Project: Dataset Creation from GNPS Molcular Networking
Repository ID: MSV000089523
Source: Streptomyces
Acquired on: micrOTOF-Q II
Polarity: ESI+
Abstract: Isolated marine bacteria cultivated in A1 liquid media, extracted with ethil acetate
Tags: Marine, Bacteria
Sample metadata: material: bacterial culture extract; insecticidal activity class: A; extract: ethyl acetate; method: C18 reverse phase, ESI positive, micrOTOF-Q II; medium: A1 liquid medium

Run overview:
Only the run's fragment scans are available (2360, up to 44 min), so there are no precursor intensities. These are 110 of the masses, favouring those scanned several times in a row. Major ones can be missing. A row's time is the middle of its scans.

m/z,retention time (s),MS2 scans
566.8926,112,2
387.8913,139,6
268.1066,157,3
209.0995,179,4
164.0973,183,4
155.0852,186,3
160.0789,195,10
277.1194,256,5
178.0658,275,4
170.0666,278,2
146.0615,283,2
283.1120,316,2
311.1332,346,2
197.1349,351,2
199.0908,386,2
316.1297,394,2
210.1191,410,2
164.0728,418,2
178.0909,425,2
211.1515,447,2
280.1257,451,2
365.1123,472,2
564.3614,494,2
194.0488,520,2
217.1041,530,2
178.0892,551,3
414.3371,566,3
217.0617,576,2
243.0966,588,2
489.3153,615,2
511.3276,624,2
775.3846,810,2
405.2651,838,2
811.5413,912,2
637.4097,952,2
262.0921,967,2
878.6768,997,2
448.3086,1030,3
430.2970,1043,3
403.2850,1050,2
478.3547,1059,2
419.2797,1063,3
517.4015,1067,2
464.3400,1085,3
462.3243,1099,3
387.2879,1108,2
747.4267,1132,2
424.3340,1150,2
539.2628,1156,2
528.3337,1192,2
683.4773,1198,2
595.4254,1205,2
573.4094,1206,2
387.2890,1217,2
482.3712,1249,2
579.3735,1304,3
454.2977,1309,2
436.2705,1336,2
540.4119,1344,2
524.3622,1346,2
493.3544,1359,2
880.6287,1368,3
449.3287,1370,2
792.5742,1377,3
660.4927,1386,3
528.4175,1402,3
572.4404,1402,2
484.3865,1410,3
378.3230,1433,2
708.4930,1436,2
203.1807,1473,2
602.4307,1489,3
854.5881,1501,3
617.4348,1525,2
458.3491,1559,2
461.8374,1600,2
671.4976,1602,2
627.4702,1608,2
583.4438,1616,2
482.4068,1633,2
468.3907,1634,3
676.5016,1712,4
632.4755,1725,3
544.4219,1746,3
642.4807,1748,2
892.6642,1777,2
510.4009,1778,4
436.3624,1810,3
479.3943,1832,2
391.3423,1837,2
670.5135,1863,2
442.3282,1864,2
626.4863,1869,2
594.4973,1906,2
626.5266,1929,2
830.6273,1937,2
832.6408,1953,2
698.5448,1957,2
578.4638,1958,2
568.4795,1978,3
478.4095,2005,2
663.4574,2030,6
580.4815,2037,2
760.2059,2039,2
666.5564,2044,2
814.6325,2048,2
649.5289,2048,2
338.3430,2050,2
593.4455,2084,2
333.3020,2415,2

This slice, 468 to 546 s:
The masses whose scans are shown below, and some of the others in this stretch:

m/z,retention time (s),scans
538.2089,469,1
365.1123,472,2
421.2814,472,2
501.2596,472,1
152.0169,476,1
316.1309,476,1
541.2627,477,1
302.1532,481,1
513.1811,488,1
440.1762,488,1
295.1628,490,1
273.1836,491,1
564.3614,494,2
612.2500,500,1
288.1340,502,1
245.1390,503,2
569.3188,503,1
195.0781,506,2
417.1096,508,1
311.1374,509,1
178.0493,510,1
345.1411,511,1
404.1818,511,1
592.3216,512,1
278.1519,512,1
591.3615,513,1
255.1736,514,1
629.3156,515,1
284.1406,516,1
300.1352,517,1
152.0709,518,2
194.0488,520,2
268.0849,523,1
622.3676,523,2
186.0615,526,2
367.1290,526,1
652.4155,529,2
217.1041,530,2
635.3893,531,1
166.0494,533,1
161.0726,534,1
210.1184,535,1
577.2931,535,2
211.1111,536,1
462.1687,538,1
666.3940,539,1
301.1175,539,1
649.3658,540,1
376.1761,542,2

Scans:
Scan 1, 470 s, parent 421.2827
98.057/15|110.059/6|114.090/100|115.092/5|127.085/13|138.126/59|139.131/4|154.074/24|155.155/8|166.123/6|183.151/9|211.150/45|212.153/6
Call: Tentative composition C22H37N4O4+.
Fragment ions: 166.123 C10H16NO+; 155.155 C9H19N2+; 138.126 C9H16N+; 127.085 C6H11N2O+; 114.090 C6H12NO+; 110.059 C6H8NO+

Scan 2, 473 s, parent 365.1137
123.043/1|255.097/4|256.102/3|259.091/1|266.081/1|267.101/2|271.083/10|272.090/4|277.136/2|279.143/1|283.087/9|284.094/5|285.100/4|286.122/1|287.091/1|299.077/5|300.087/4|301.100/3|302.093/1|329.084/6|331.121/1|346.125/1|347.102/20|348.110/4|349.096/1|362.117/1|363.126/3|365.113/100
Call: Ion C20H17N2O5+, likely [M+H]+ of C20H16N2O5; structure open.
Ranked candidates for C20H16N2O5 [M+H]+: O=C(O)c1cc(Nc2cccc(O)c2)c(C(=O)O)cc1Nc1ccccc1 (in silico), p=0.11; O=C(O)c1cc(Nc2ccccc2)c(C(=O)O)c(O)c1Nc1ccccc1 (in silico), p=0.05; not listed, p=0.84
Fragment ions: 365.113 C20H17N2O5+ (precursor); 347.102 C20H15N2O4+; 300.087 C16H14NO5+; 287.091 C16H15O5+; 285.100 C19H13N2O+; 283.087 C19H11N2O+; 272.090 C15H14NO4+; 267.101 C17H15O3+; 266.081 C16H12NO3+; 123.043 C7H7O2+

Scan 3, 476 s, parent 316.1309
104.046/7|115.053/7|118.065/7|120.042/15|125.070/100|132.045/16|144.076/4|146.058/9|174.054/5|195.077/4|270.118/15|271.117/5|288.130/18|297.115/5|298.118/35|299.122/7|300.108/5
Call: Ion C16H18N3O4+, likely [M+H]+ of C16H17N3O4; structure open.
Ranked candidates for C16H17N3O4 [M+H]+: Asperochramide D, O=C1NC(CC2(O)C(=O)Nc3ccccc32)C(=O)N2CCCC12, p=0.18; Maremycin D2, C=C1NC(=O)C(C(C)C2(O)C(=O)N(C)c3ccccc32)NC1=O, p=0.16; not listed, p=0.66
Fragment ions: 298.118 C16H16N3O3+; 288.130 C15H18N3O3+; 195.077 C9H11N2O3+; 174.054 C10H8NO2+; 146.058 C9H8NO+; 144.076 C5H10N3O2+; 132.045 C8H6NO+; 125.070 C6H9N2O+; 120.042 C7H6NO+; 118.065 C8H8N+; 115.053 C9H7+

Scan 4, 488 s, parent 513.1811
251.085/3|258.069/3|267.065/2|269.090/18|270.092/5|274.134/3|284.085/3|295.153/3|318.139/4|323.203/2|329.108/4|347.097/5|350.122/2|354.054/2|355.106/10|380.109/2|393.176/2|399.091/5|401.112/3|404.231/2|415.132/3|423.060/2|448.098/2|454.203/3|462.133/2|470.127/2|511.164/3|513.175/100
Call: Ranked ion formulas (unconfirmed): C28H25N4O6+ 0.15; C25H29N4O6S+ 0.11. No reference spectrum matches.

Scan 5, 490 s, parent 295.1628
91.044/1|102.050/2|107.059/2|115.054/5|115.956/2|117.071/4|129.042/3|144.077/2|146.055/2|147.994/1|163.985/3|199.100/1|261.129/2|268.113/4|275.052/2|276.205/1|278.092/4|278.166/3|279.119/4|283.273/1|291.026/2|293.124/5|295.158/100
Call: Tentative composition C13H24N2NaO4+. This ion alone may not settle the call.

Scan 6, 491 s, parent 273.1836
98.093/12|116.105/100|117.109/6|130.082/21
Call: Tentative composition C13H25N2O4+.
Fragment ions: 116.105 C6H14NO+

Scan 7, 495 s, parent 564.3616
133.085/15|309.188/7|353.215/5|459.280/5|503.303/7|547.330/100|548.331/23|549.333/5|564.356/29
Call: Likely dodecaethylene glycol, OCCOCCOCCOCCOCCOCCOCCOCCOCCOCCOCCOCCO (C24H50O13, [M+NH4]+). Likely class: Organooxygen compounds.
Ranked candidates for C24H50O13 [M+NH4]+: dodecaethylene glycol, OCCOCCOCCOCCOCCOCCOCCOCCOCCOCCOCCOCCO, p=0.81; not listed, p=0.19
Fragment ions: 564.356 C24H54NO13+ (precursor); 547.330 C24H51O13+; 503.303 C22H47O12+ (piece *OCCOCCOCCOCCOCCOCCOCCOCCOCCOCCOCCO); 459.280 C20H43O11+ (piece *OCCOCCOCCOCCOCCOCCOCCOCCOCCOCCO); 309.188 C14H29O7+ (piece *CCOCCOCCOCCOCCOCCOCCO); 133.085 C6H13O3+ (piece *CCOCCOCCO)

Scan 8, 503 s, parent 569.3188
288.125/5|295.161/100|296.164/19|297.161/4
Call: Tentative composition C24H50NaO13+. This ion alone may not settle the call. Much of the strong signal is not assigned to this ion.

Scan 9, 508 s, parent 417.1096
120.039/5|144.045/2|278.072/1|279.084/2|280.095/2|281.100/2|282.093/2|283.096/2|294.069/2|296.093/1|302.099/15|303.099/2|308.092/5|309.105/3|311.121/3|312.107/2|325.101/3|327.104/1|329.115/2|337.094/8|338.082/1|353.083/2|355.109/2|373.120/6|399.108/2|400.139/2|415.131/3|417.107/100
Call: Ranked ion formulas (unconfirmed): C15H21N4O8S+ 0.12. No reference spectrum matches.

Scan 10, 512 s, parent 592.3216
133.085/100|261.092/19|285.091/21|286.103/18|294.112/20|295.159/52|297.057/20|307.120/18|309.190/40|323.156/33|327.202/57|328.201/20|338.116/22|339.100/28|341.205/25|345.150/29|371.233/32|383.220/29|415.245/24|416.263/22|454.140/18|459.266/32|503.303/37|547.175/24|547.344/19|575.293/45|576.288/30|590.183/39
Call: Precursor loses NH3 to 575.293. Ranked ion formulas (unconfirmed): C30H46N3O9+ 0.14. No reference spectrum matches.

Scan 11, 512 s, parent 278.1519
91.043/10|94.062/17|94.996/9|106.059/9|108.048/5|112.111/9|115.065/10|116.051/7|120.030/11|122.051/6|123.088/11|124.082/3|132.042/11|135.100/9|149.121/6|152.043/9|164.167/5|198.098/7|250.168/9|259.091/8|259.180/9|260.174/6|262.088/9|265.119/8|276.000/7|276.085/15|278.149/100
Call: By mass alone: 135.100 C6H15O3+, 112.111 C7H14N+. No confident formula. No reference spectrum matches.

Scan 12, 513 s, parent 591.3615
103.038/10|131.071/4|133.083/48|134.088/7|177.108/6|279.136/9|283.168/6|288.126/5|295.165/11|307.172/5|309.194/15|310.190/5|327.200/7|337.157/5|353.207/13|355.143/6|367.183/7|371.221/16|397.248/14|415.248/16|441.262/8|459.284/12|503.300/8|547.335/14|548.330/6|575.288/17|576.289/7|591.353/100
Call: Tentative composition C26H55O14+. This ion alone may not settle the call.

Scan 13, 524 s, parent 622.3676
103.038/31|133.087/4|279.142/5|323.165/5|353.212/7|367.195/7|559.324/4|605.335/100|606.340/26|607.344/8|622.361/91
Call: Precursor loses NH3 to 605.335. By mass alone: 103.038 C4H7O3+. No confident formula. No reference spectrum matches.

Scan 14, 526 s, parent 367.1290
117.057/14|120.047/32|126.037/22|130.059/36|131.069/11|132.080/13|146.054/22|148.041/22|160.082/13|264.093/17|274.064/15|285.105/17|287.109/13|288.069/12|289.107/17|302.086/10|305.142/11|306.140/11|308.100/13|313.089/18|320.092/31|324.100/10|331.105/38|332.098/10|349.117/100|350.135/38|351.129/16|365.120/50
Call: Precursor loses H2O to 349.117, 2 H2O to 331.105. No confident formula. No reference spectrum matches.

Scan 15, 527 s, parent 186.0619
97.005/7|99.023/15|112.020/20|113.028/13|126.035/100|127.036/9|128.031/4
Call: Ion C8H12NO2S+, likely [M+H]+ of C8H11NO2S; structure open.
Ranked candidates for C8H11NO2S [M+H]+: CC(=O)OCCc1scnc1C, p=0.49; not listed, p=0.51
Fragment ions: 126.035 C6H8NS+; 112.020 C5H6NS+

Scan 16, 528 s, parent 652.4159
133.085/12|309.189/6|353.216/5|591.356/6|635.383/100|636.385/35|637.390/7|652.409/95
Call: Likely HO-PEG14-OH, OCCOCCOCCOCCOCCOCCOCCOCCOCCOCCOCCOCCOCCOCCO (C28H58O15, [M+NH4]+). Likely class: Organooxygen compounds.
Ranked candidates for C28H58O15 [M+NH4]+: HO-PEG14-OH, OCCOCCOCCOCCOCCOCCOCCOCCOCCOCCOCCOCCOCCOCCO, p=0.78; not listed, p=0.22
Fragment ions: 652.409 C28H62NO15+ (precursor); 635.383 C28H59O15+; 591.356 C26H55O14+ (piece *OCCOCCOCCOCCOCCOCCOCCOCCOCCOCCOCCOCCOCCO); 353.216 C16H33O8+ (piece *CCOCCOCCOCCOCCOCCOCCOCCO); 309.189 C14H29O7+ (piece *CCOCCOCCOCCOCCOCCOCCO); 133.085 C6H13O3+ (piece *CCOCCOCCO)

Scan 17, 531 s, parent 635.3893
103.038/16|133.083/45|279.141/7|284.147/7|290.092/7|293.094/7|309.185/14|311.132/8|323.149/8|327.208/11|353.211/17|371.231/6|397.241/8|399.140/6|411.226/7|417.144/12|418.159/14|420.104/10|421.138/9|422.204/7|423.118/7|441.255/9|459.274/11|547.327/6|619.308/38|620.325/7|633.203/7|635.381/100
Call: Appears at about the same time as scan 16, and the two masses fit one molecule, C28H58O15, as [M+NH4]+ there and [M+H]+ here. That would make the ion C28H59O15+.

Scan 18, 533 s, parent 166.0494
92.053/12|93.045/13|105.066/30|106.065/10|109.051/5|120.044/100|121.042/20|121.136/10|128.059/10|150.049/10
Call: Ion C8H8NO3+, likely [M+H]+ of C8H7NO3; structure open.
Fragment ions: 120.044 C7H6NO+

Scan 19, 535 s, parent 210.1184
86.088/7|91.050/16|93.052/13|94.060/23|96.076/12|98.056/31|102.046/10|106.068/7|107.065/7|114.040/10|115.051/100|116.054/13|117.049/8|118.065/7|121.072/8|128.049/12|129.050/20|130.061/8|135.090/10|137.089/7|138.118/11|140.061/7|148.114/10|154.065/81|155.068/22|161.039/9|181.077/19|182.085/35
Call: Precursor loses C2H4 to 182.085. No confident formula. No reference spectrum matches.

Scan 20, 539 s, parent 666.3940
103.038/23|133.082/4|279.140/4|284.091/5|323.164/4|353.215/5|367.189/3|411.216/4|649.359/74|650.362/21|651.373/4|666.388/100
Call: Tentative composition C28H60NO16+.
Fragment ions: 666.388 C28H60NO16+ (precursor); 649.359 C28H57O16+; 353.215 C16H33O8+; 323.164 C21H23O3+; 284.091 C16H14NO4+; 279.140 C12H23O7+; 103.038 C4H7O3+

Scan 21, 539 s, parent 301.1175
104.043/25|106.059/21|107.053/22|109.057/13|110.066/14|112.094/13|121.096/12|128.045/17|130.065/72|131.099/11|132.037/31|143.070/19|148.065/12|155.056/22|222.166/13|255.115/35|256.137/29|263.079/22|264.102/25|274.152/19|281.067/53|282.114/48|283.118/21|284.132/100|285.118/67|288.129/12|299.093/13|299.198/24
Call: Precursor loses C6H10O4 to 155.056. No confident formula. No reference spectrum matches.

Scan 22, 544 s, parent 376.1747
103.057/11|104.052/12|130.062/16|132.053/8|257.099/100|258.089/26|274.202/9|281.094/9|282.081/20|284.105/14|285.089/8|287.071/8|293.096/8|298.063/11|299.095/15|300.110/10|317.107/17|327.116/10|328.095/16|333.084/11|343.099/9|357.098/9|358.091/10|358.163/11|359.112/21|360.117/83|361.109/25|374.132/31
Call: Precursor loses H2O to 358.163. No confident formula. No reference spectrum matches.

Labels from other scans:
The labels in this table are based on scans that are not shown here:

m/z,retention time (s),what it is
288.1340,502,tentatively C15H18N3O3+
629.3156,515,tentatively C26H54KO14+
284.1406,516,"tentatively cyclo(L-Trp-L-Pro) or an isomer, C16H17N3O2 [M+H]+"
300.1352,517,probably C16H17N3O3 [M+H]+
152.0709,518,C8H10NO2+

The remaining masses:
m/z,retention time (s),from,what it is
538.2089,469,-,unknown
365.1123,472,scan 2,probably C20H16N2O5 [M+H]+
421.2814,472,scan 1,tentatively C22H37N4O4+
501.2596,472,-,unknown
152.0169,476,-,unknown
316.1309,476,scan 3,probably C16H17N3O4 [M+H]+
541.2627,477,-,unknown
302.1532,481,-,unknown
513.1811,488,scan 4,unknown
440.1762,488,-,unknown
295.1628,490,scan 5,tentatively C13H24N2NaO4+
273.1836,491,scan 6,tentatively C13H25N2O4+
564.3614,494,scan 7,"likely dodecaethylene glycol, C24H50O13 [M+NH4]+, usually a lab contaminant"
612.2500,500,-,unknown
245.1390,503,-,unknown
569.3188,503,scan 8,tentatively C24H50NaO13+ (the spectrum may be mixed)
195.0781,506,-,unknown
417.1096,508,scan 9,unknown
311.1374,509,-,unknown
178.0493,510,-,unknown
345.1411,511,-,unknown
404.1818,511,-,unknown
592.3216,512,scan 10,unknown
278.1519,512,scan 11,unknown
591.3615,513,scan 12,tentatively C26H55O14+
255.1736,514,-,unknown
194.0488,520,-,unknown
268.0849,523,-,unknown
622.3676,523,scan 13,unknown
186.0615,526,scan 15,probably C8H11NO2S [M+H]+
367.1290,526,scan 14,unknown
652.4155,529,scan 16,"likely HO-PEG14-OH, C28H58O15 [M+NH4]+, usually a lab contaminant"
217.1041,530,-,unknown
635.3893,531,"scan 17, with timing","probably [M+H]+ of the molecule that gives 652.4155 (likely HO-PEG14-OH), usually a lab contaminant"
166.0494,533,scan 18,probably C8H7NO3 [M+H]+
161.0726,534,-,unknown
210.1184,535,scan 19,unknown
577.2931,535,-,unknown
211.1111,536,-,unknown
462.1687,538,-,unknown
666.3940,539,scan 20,tentatively C28H60NO16+
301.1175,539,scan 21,unknown
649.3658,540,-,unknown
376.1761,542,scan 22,unknown

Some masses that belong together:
- At 529 s, 2 masses probably come from one molecule, likely HO-PEG14-OH (C28H58O15), usually a lab contaminant: 652.4155 [M+NH4]+ and 635.3893 [M+H]+.